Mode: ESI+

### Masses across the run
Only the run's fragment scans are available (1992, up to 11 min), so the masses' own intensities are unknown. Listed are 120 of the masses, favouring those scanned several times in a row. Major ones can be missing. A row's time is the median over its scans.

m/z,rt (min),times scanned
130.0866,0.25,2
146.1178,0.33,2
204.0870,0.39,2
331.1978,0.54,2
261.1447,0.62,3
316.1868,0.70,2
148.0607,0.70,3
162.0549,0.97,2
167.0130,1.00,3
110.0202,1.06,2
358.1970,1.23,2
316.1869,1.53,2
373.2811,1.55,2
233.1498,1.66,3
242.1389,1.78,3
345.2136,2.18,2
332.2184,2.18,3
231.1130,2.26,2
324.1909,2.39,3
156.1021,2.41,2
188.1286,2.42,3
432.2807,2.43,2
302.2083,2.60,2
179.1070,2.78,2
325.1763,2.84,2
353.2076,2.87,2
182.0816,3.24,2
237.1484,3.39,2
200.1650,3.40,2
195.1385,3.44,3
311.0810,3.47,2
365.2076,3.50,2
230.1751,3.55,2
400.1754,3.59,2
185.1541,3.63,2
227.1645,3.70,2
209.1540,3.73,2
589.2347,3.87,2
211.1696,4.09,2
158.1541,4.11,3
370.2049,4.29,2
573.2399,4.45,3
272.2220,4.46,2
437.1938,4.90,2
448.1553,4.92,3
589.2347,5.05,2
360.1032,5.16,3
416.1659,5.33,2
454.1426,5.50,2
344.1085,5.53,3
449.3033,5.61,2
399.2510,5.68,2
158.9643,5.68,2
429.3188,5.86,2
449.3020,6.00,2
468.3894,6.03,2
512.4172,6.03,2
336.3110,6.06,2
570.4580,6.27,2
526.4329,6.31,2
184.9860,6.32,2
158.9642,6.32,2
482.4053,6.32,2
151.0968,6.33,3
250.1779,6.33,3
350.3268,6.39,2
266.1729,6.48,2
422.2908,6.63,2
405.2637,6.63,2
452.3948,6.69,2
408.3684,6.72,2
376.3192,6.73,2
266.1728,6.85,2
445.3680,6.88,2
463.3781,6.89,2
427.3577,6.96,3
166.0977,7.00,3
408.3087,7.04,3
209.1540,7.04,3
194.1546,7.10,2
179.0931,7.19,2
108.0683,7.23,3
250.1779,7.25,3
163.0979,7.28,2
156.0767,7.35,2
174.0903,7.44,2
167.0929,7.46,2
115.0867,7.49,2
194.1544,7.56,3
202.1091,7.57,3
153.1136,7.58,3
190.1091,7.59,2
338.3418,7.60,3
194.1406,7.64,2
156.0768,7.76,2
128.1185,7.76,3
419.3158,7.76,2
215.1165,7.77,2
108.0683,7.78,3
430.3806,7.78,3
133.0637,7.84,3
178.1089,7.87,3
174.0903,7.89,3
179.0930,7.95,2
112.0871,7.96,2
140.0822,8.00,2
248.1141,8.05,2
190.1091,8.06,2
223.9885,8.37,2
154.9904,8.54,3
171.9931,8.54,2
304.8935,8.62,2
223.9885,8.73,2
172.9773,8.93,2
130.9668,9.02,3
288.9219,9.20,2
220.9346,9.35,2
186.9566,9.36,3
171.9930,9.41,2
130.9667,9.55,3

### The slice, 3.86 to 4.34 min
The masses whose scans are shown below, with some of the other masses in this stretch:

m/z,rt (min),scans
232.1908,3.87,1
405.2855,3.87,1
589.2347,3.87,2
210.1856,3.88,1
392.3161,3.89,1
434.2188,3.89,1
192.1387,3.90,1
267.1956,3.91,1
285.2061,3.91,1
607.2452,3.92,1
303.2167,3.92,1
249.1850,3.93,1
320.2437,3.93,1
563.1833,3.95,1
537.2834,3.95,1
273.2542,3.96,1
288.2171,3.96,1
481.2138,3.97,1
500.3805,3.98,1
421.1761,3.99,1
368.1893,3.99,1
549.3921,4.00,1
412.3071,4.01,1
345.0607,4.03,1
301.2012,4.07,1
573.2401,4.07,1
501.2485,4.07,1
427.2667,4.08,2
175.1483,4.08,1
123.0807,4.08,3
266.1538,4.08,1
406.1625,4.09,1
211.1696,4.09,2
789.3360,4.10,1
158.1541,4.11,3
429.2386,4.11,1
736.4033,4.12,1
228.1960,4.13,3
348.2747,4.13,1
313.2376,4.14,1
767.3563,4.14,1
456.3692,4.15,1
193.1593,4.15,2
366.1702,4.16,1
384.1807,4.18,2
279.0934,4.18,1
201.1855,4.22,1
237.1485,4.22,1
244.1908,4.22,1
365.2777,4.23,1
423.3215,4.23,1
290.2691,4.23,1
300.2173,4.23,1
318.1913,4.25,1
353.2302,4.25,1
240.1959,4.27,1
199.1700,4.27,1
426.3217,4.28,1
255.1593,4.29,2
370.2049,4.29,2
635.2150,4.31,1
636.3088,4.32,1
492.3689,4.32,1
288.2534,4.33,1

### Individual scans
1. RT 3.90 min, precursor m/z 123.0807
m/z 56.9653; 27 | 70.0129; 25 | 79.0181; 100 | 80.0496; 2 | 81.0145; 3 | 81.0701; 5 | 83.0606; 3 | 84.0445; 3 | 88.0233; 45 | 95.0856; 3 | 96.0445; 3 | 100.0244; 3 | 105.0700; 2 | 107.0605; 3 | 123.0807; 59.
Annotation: C8H11O+; most likely C8H10O as [M+H]+. No structure assigned. (p = 0.99).
Peak assignments: 79.0181 = C5H3O+ loss of C3H8; 81.0701 = C6H9+ loss of C2H2O; 123.0807 = precursor

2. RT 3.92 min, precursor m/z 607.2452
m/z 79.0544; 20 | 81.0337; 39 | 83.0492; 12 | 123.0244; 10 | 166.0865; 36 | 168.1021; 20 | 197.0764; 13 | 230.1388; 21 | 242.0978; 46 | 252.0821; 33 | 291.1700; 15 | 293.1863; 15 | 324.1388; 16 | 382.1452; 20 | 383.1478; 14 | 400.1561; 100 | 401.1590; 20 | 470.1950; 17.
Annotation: By mass alone: 168.1021 C9H14NO2+, 166.0865 C9H12NO2+, 83.0492 C5H7O+, 81.0337 C5H5O+, 79.0544 C6H7+. Candidate ion formulas, none certain: C34H37F2N2O4S+ 0.36. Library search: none.

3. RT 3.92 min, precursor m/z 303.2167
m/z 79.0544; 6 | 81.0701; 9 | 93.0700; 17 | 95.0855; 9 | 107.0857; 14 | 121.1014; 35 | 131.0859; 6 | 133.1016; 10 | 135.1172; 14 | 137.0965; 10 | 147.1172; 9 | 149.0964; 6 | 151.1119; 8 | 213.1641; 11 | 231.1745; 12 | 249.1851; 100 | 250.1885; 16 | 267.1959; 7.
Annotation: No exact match. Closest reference: 13,14-dihydro Prostaglandin F1-alpha, CCCCCC(O)CCC1C(O)CC(O)C1CCCCCCC(=O)O ([M+H]+ 359.2792), shifted by -56.0626 (-C4H8). (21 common, 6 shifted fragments) So [M+H]+ of C16H30O5. The scaffold is a hypothesis.
Peak assignments: 79.0544 = C6H7+; 81.0701 = C6H9+; 93.0700 = C7H9+; 95.0855 = C7H11+; 107.0857 = C8H11+; 121.1014 = C9H13+; 131.0859 = C10H11+; 133.1016 = C10H13+; 135.1172 = C10H15+; 147.1172 = C11H15+; 213.1641 = C16H21+; 231.1745 = C16H23O+; 249.1851 = C16H25O2+ loss of 3 H2O; 267.1959 = C16H27O3+ loss of 2 H2O

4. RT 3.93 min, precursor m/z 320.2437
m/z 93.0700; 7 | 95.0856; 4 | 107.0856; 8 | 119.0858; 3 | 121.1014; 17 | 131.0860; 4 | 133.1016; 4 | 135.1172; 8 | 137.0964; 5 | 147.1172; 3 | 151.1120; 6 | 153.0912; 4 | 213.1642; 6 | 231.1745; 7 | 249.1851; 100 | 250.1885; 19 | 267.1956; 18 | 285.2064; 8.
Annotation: Appears at about the same time as scan 3, and together they fit one molecule, C16H30O5, as [M+H]+ there and [M+NH4]+ here. So this ion is probably C16H34NO5+.
Peak assignments: 93.0700 = C7H9+; 107.0856 = C8H11+; 121.1014 = C9H13+; 131.0860 = C10H11+; 133.1016 = C10H13+; 135.1172 = C10H15+; 137.0964 = C9H13O+; 151.1120 = C10H15O+; 153.0912 = C9H13O2+; 231.1745 = C16H23O+; 249.1851 = C16H25O2+; 267.1956 = C16H27O3+ loss of 2 H2O + NH3; 285.2064 = C16H29O4+ loss of H2O + NH3

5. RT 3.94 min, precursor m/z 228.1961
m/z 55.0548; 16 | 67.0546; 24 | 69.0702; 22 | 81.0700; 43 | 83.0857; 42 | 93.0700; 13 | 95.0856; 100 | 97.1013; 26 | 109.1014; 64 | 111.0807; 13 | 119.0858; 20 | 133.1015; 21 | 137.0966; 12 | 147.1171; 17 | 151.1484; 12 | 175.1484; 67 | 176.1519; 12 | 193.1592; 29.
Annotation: The ion is C13H26NO2+. (p = 1.00).
Peak assignments: 55.0548 = C4H7+; 67.0546 = C5H7+; 69.0702 = C5H9+; 81.0700 = C6H9+; 83.0857 = C6H11+; 93.0700 = C7H9+; 95.0856 = C7H11+; 97.1013 = C7H13+; 109.1014 = C8H13+; 111.0807 = C7H11O+; 119.0858 = C9H11+; 133.1015 = C10H13+; 147.1171 = C11H15+; 151.1484 = C11H19+ loss of C2H7NO2; 175.1484 = C13H19+ loss of 2 H2O + NH3; 193.1592 = C13H21O+ loss of H2O + NH3

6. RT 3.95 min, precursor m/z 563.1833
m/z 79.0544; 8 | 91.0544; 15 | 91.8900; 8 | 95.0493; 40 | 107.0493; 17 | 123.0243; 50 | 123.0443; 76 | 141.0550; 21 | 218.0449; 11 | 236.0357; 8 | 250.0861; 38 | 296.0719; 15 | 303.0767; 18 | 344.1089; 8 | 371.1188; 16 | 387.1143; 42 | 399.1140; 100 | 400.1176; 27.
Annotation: By mass alone: 141.0550 C7H9O3+, 123.0443 C7H7O2+, 107.0493 C7H7O+, 95.0493 C6H7O+, 91.0544 C7H7+, 79.0544 C6H7+. Often a marker: 91.0544 (benzyl or tropylium); isomers are possible. No confident formula. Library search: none.

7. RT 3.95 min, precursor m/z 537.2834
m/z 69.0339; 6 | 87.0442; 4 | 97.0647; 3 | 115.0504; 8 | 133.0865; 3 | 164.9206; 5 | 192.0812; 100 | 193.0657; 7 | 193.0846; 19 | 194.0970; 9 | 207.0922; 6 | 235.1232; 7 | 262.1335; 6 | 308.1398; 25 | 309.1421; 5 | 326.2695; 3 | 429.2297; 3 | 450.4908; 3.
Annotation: By mass alone: 115.0504 C4H7N2O2+, 69.0339 C4H5O+. No confident formula. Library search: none.

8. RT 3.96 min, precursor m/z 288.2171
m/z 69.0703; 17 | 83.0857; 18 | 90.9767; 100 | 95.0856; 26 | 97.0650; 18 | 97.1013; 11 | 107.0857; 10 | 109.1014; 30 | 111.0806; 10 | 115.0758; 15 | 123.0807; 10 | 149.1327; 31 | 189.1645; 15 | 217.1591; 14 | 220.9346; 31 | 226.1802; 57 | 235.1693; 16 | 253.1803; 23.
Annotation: The ion is C15H30NO4+. (p = 0.98).
Peak assignments: 69.0703 = C5H9+; 83.0857 = C6H11+; 95.0856 = C7H11+; 97.0650 = C6H9O+; 97.1013 = C7H13+; 107.0857 = C8H11+; 109.1014 = C8H13+; 111.0806 = C7H11O+; 115.0758 = C6H11O2+; 123.0807 = C8H11O+; 149.1327 = C11H17+; 189.1645 = C14H21+; 217.1591 = C15H21O+; 226.1802 = C13H24NO2+ loss of C2H6O2; 235.1693 = C15H23O2+ loss of 2 H2O + NH3; 253.1803 = C15H25O3+ loss of H2O + NH3

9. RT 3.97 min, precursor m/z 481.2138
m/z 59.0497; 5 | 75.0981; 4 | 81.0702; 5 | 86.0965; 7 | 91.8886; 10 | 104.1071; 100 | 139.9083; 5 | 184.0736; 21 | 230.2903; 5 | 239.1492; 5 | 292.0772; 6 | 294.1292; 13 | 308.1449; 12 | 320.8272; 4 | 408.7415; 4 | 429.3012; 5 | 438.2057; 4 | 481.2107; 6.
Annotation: By mass alone: 104.1071 C5H14NO+, 86.0965 C5H12N+, 81.0702 C6H9+, 59.0497 C3H7O+. Often a marker: 104.1071 (choline); isomers are possible. No confident formula. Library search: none.

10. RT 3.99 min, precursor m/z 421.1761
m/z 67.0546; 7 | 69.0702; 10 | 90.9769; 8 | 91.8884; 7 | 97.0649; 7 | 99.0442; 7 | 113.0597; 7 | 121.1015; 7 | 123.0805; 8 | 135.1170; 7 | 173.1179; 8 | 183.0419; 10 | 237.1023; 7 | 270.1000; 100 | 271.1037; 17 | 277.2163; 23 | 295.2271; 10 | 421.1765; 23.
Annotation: By mass alone: 173.1179 C9H17O3+, 135.1170 C10H15+, 123.0805 C8H11O+, 121.1015 C9H13+, 113.0597 C6H9O2+, 99.0442 C5H7O2+, 97.0649 C6H9O+, 69.0702 C5H9+, 67.0546 C5H7+. No confident formula. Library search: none.

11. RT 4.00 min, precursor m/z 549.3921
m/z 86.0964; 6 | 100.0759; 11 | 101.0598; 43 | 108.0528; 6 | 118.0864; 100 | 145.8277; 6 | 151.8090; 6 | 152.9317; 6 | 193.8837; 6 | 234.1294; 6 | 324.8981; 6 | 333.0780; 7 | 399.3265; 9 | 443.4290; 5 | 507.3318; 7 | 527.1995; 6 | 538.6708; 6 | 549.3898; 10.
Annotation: By mass alone: 118.0864 C5H12NO2+, 101.0598 C5H9O2+, 100.0759 C5H10NO+, 86.0964 C5H12N+. No confident formula. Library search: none.

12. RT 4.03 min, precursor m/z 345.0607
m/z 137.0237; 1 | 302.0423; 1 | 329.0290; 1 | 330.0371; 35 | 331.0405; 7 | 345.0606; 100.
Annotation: C17H13O8+; most likely C17H12O8 as [M+H]+. No structure assigned. (p = 0.96). Likely class: Flavonoids.
Peak assignments: 330.0371 = C16H10O8+•; 345.0606 = precursor

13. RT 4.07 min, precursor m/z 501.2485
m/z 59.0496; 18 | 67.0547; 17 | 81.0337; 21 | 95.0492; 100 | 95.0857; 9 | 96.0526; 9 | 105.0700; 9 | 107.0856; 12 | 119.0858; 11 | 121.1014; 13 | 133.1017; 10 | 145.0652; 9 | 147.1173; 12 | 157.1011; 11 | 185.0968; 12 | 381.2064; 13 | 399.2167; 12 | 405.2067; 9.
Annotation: C28H37O8+; most likely C28H36O8 as [M+H]+. No structure assigned. (p = 0.92).
Peak assignments: 59.0496 = C3H7O+; 67.0547 = C5H7+; 81.0337 = C5H5O+; 95.0492 = C6H7O+; 95.0857 = C7H11+; 105.0700 = C8H9+; 107.0856 = C8H11+; 119.0858 = C9H11+; 121.1014 = C9H13+; 133.1017 = C10H13+; 145.0652 = C10H9O+; 147.1173 = C11H15+; 157.1011 = C12H13+; 185.0968 = C13H13O+; 381.2064 = C24H29O4+; 399.2167 = C24H31O5+; 405.2067 = C26H29O4+

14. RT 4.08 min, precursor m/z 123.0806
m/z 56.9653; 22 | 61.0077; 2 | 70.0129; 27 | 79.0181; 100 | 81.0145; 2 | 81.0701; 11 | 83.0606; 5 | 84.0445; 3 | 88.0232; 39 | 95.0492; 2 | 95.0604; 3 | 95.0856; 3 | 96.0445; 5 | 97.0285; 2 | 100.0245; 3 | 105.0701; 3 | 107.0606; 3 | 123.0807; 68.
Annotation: C8H11O+; most likely C8H10O as [M+H]+. No structure assigned. (p = 0.99).
Peak assignments: 79.0181 = C5H3O+ loss of C3H8; 81.0701 = C6H9+ loss of C2H2O; 123.0807 = precursor

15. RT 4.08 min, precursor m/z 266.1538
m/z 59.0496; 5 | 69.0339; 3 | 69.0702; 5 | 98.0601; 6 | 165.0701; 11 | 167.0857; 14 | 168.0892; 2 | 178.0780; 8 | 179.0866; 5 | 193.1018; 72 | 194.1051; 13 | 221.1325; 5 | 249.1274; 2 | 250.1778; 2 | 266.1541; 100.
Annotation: The ion is C18H20NO+. (p = 0.96).
Peak assignments: 59.0496 = C3H7O+; 69.0702 = C5H9+; 98.0601 = C5H8NO+; 165.0701 = C13H9+; 167.0857 = C13H11+ loss of C5H9NO; 178.0780 = C14H10+•; 179.0866 = C14H11+ loss of C4H9NO; 193.1018 = C15H13+ loss of C3H7NO; 221.1325 = C17H17+ loss of CH3NO; 266.1541 = precursor

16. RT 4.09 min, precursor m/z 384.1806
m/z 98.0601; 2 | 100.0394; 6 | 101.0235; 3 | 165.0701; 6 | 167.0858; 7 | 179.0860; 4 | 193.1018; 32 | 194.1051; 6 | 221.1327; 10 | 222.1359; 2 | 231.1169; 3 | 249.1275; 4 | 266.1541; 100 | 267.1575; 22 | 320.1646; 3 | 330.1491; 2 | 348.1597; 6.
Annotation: Sacubitrilat, C22H25NO5, [M+H]+, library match (level 2). SMILES CC(CC(Cc1ccc(-c2ccccc2)cc1)NC(=O)CCC(=O)O)C(=O)O. (Benzenoids > Benzene and substituted derivatives).
Peak assignments: 98.0601 = C5H8NO+; 100.0394 = C4H6NO2+; 101.0235 = C4H5O3+ from *C(=O)CCC(=O)O; 165.0701 = C13H9+; 167.0858 = C13H11+ from *Cc1ccc(-c2ccccc2)cc1; 179.0860 = C14H11+; 193.1018 = C15H13+; 221.1327 = C17H17+; 231.1169 = C18H15+; 249.1275 = C18H17O+; 266.1541 = C18H20NO+; 320.1646 = C21H22NO2+ loss of CH2O2 + H2O; 330.1491 = C22H20NO2+ loss of 3 H2O; 348.1597 = C22H22NO3+ loss of 2 H2O

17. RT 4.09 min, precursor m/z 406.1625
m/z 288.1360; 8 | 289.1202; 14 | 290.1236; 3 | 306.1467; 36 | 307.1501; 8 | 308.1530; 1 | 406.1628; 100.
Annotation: Tentatively Sacubitrilat, CC(CC(Cc1ccc(-c2ccccc2)cc1)NC(=O)CCC(=O)O)C(=O)O (C22H25NO5, [M+Na]+). (p = 0.66). Likely class: Benzene and substituted derivatives.
Structure candidates for C22H25NO5 [M+Na]+, most likely first: Sacubitrilat, CC(CC(Cc1ccc(-c2ccccc2)cc1)NC(=O)CCC(=O)O)C(=O)O, p=66%; something else, p=34%
Peak assignments: 288.1360 = C18H19NNaO+; 289.1202 = C18H18NaO2+; 306.1467 = C18H21NNaO2+; 406.1628 = precursor

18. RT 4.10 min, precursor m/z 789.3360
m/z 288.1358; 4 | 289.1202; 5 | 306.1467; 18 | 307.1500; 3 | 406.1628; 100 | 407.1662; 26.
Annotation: Elutes with scan 16, and together they fit one molecule, C22H25NO5, as [M+H]+ there and [2M+Na]+ here. Tentatively Sacubitrilat, CC(CC(Cc1ccc(-c2ccccc2)cc1)NC(=O)CCC(=O)O)C(=O)O (C22H25NO5, [2M+Na]+). (p = 0.61). Likely class: Benzene and substituted derivatives. Another ion of the same compound would help confirm this.
Peak assignments: 289.1202 = C18H18NaO2+; 306.1467 = C18H21NNaO2+; 406.1628 = C22H25NNaO5+

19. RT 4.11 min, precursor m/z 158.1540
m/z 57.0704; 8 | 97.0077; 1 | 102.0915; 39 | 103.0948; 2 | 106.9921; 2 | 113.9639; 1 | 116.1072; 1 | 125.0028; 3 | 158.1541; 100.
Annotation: C9H20NO+; most likely C9H19NO as [M+H]+. No structure assigned. (p = 0.96).
Peak assignments: 57.0704 = C4H9+; 102.0915 = C5H12NO+ loss of C4H8; 158.1541 = precursor

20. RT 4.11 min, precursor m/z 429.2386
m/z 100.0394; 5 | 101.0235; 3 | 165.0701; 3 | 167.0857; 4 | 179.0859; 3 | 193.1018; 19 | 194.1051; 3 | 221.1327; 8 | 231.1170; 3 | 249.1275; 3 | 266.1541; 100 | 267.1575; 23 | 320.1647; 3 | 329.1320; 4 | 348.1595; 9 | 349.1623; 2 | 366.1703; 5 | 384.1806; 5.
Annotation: Candidate ion formulas, none certain: C24H33N2O5+ 0.58. Top candidate: [M+H]+ of C24H32N2O5. Assuming C24H33N2O5+: assigned product ions: 384.1806 C22H26NO5+, 366.1703 C22H24NO4+, 348.1595 C22H22NO3+, 266.1541 C18H20NO+, 221.1327 C17H17+, 193.1018 C15H13+, 167.0857 C13H11+, 100.0394 C4H6NO2+. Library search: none.

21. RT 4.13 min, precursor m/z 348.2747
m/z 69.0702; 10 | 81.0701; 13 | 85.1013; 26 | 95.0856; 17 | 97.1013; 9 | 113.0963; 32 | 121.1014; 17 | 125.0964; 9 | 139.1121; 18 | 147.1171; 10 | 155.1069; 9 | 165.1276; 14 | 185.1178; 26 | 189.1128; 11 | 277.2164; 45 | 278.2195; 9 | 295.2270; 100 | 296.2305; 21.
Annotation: Tentatively the lipid FA 18:1;O3 (C18H34O5, [M+NH4]+). (p = 0.57).
Peak assignments: 69.0702 = C5H9+; 81.0701 = C6H9+; 85.1013 = C6H13+; 95.0856 = C7H11+; 97.1013 = C7H13+; 113.0963 = C7H13O+; 121.1014 = C9H13+; 125.0964 = C8H13O+; 139.1121 = C9H15O+; 147.1171 = C11H15+; 155.1069 = C9H15O2+; 165.1276 = C11H17O+; 185.1178 = C10H17O3+; 189.1128 = C9H17O4+; 277.2164 = C18H29O2+; 295.2270 = C18H31O3+ loss of 2 H2O + NH3

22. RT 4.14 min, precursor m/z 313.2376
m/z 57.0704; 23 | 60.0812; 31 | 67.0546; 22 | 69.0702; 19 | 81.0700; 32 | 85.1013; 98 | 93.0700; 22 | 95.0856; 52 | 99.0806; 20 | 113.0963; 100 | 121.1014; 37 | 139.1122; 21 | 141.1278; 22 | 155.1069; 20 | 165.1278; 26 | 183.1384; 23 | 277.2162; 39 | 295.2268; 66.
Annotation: Comes out with scan 21, and together they fit one molecule, C18H34O5, as [M+NH4]+ there and [M+H-H2O]+ here. The ion is then C18H33O4+.
Structure candidates for C18H32O4 [M+H]+, most likely first: 10,12-dioxooctadecanoic acid, CCCCCCC(=O)CC(=O)CCCCCCCCC(=O)O, p=13%; something else, p=87%
Peak assignments: 57.0704 = C4H9+; 67.0546 = C5H7+; 69.0702 = C5H9+; 81.0700 = C6H9+; 85.1013 = C6H13+; 93.0700 = C7H9+; 95.0856 = C7H11+; 99.0806 = C6H11O+; 113.0963 = C7H13O+; 121.1014 = C9H13+; 139.1122 = C9H15O+; 141.1278 = C9H17O+; 155.1069 = C9H15O2+; 165.1278 = C11H17O+; 183.1384 = C11H19O2+; 277.2162 = C18H29O2+ loss of 2 H2O; 295.2268 = C18H31O3+ loss of H2O

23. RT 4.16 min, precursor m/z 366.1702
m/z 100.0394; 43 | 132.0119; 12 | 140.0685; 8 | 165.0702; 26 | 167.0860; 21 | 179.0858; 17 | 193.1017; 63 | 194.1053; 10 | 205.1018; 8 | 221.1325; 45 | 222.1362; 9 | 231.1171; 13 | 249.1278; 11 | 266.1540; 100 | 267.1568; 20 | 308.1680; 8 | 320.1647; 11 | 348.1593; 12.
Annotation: Comes out with scan 16, and the two masses fit one molecule, C22H25NO5, as [M+H]+ there and [M+H-H2O]+ here. The ion is then C22H24NO4+.
Peak assignments: 100.0394 = C4H6NO2+; 165.0702 = C13H9+; 167.0860 = C13H11+; 179.0858 = C14H11+; 193.1017 = C15H13+; 205.1018 = C16H13+; 221.1325 = C17H17+; 231.1171 = C18H15+; 249.1278 = C18H17O+; 266.1540 = C18H20NO+; 320.1647 = C21H22NO2+ loss of CH2O2; 348.1593 = C22H22NO3+ loss of H2O

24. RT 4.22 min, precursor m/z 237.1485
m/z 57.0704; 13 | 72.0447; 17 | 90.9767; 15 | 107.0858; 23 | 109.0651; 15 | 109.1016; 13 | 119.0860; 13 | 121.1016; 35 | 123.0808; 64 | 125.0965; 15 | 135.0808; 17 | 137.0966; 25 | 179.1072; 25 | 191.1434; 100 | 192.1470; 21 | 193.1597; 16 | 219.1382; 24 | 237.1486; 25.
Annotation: Precursor ion composition C14H21O3+; no structure assigned.
Peak assignments: 57.0704 = C4H9+; 107.0858 = C8H11+; 109.0651 = C7H9O+; 109.1016 = C8H13+; 119.0860 = C9H11+; 121.1016 = C9H13+; 123.0808 = C8H11O+; 125.0965 = C8H13O+; 135.0808 = C9H11O+; 137.0966 = C9H13O+; 179.1072 = C11H15O2+ loss of C3H6O; 191.1434 = C13H19O+ loss of CH2O2; 193.1597 = C13H21O+ loss of CO2; 219.1382 = C14H19O2+ loss of H2O; 237.1486 = precursor

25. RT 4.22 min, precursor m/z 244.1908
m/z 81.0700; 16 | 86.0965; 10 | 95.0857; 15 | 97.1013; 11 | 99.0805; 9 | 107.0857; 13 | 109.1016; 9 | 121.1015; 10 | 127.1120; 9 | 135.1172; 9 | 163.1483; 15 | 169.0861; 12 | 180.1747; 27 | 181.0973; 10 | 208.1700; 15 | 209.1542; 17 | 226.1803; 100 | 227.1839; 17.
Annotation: C13H26NO3+; most likely C13H25NO3 as [M+H]+. No structure assigned. (p = 0.93). Likely class: Fatty Acyls.
Structure candidates for C13H25NO3 [M+H]+, most likely first: 13-amino-13-oxotridecanoic acid, NC(=O)CCCCCCCCCCCC(=O)O (in silico), p=21%; something else, p=79%
Peak assignments: 81.0700 = C6H9+; 86.0965 = C5H12N+; 95.0857 = C7H11+; 97.1013 = C7H13+; 99.0805 = C6H11O+; 107.0857 = C8H11+; 109.1016 = C8H13+; 121.1015 = C9H13+; 127.1120 = C8H15O+; 135.1172 = C10H15+; 163.1483 = C12H19+; 180.1747 = C12H22N+ loss of CH2O2 + H2O; 208.1700 = C13H22NO+ loss of 2 H2O; 209.1542 = C13H21O2+ loss of H2O + NH3; 226.1803 = C13H24NO2+ loss of H2O

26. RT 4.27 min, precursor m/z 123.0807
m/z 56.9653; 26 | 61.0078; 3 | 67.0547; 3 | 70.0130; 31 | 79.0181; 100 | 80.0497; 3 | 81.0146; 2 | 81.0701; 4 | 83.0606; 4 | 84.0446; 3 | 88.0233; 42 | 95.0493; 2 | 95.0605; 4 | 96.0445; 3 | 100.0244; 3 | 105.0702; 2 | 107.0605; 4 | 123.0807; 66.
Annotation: The ion is C8H11O+. Possibly formed in the source. (p = 1.00).
Peak assignments: 79.0181 = C5H3O+ loss of C3H8; 81.0701 = C6H9+ loss of C2H2O; 123.0807 = precursor

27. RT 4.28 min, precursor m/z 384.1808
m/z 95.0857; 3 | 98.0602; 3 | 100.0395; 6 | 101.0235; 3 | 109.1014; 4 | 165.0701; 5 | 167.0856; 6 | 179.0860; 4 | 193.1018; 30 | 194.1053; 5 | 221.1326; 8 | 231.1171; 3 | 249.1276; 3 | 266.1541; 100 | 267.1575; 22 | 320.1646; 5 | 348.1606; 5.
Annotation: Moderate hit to Sacubitrilat, CC(CC(Cc1ccc(-c2ccccc2)cc1)NC(=O)CCC(=O)O)C(=O)O; C22H25NO5 as [M+H]+. The formula is firmer than the structure.
Peak assignments: 100.0395 = C4H6NO2+; 101.0235 = C4H5O3+; 165.0701 = C13H9+; 167.0856 = C13H11+; 179.0860 = C14H11+; 193.1018 = C15H13+; 221.1326 = C17H17+; 231.1171 = C18H15+; 249.1276 = C18H17O+; 266.1541 = C18H20NO+; 320.1646 = C21H22NO2+ loss of CH2O2 + H2O; 348.1606 = C22H22NO3+ loss of 2 H2O

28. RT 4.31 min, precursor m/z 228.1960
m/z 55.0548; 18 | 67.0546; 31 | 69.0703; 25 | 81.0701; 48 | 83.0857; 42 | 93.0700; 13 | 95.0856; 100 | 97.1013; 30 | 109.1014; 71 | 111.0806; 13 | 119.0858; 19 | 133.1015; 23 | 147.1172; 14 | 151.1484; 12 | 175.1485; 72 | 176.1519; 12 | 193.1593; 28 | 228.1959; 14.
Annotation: The ion is C13H26NO2+. (p = 1.00).
Peak assignments: 55.0548 = C4H7+; 67.0546 = C5H7+; 69.0703 = C5H9+; 81.0701 = C6H9+; 83.0857 = C6H11+; 93.0700 = C7H9+; 95.0856 = C7H11+; 97.1013 = C7H13+; 109.1014 = C8H13+; 111.0806 = C7H11O+; 119.0858 = C9H11+; 133.1015 = C10H13+; 147.1172 = C11H15+; 151.1484 = C11H19+ loss of C2H7NO2; 175.1485 = C13H19+ loss of 2 H2O + NH3; 193.1593 = C13H21O+ loss of H2O + NH3; 228.1959 = precursor

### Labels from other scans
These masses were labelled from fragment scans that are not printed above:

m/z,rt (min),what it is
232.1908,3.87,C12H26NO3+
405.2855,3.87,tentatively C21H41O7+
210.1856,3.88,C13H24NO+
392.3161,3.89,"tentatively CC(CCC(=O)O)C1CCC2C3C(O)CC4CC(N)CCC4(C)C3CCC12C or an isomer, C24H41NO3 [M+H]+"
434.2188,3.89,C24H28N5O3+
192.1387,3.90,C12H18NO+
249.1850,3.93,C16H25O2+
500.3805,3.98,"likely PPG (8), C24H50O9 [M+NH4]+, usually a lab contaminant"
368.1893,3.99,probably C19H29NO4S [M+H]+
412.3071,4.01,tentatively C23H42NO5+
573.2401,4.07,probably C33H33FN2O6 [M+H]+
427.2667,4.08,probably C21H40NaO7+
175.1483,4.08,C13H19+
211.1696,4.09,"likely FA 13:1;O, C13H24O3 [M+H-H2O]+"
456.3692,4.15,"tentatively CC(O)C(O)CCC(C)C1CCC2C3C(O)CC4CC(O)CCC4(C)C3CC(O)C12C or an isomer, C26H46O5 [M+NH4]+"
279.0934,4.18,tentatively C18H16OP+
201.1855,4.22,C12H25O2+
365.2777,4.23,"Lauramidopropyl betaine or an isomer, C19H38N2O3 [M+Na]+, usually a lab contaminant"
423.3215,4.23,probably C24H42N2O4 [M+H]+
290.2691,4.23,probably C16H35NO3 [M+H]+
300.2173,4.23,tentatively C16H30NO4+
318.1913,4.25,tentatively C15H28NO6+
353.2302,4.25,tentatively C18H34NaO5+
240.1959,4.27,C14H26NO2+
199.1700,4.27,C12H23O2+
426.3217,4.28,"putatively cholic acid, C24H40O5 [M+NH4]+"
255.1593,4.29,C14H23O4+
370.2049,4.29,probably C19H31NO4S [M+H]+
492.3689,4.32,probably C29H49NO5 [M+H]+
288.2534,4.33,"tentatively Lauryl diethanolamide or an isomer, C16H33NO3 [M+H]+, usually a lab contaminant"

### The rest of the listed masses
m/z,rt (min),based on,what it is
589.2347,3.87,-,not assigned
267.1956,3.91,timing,probably [M+H-2H2O]+ of the molecule that gives 303.2167 (C16H30O5)
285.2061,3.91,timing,probably [M+H-H2O]+ of the molecule that gives 303.2167 (C16H30O5)
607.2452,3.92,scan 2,not assigned
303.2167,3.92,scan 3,probably C16H30O5 [M+H]+
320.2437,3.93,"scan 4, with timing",probably [M+NH4]+ of the molecule that gives 303.2167 (C16H30O5)
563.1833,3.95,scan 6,not assigned
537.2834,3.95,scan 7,not assigned
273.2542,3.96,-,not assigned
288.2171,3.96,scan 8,C15H30NO4+
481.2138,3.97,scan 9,not assigned
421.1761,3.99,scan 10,not assigned
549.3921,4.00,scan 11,not assigned
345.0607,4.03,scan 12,probably C17H12O8 [M+H]+
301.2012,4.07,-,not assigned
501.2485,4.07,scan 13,probably C28H36O8 [M+H]+
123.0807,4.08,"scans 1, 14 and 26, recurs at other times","probably C8H10O [M+H]+ (perhaps background, or a peak's tail)"
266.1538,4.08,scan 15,C18H20NO+
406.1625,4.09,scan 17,"tentatively Sacubitrilat, C22H25NO5 [M+Na]+"
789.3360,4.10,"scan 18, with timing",probably [2M+Na]+ of the molecule that gives 384.1807 (putatively Sacubitrilat)
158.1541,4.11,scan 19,probably C9H19NO [M+H]+
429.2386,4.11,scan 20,not assigned
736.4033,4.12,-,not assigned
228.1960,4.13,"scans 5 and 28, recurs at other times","C13H26NO2+ (perhaps background, or a peak's tail)"
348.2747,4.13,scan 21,"tentatively FA 18:1;O3, C18H34O5 [M+NH4]+"
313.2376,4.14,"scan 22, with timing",probably [M+H-H2O]+ of the molecule that gives 348.2747 (tentatively FA 18:1;O3)
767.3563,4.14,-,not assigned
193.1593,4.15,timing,probably [M+H-2H2O]+ of the molecule that gives 211.1696 (likely FA 13:1;O)
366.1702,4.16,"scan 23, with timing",probably [M+H-H2O]+ of the molecule that gives 384.1807 (putatively Sacubitrilat)
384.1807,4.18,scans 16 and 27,"putatively Sacubitrilat, C22H25NO5 [M+H]+"
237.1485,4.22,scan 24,C14H21O3+
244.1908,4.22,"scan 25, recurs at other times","probably C13H25NO3 [M+H]+ (perhaps background, or a peak's tail)"
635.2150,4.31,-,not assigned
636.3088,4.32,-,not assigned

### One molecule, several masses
- At 3.92 min, 4 masses probably come from one molecule, C16H30O5: 303.2167 [M+H]+, 320.2437 [M+NH4]+, 285.2061 [M+H-H2O]+ and 267.1956 [M+H-2H2O]+.
- At 4.09 min, 2 masses probably come from one molecule, likely FA 13:1;O (C13H24O3): 211.1696 [M+H-H2O]+ and 193.1593 [M+H-2H2O]+.
- At 4.13 min, 2 masses probably come from one molecule, tentatively FA 18:1;O3 (C18H34O5): 348.2747 [M+NH4]+ and 313.2376 [M+H-H2O]+.
- At 4.18 min, 3 masses probably come from one molecule, putatively Sacubitrilat (C22H25NO5): 384.1807 [M+H]+, 366.1702 [M+H-H2O]+ and 789.3360 [2M+Na]+.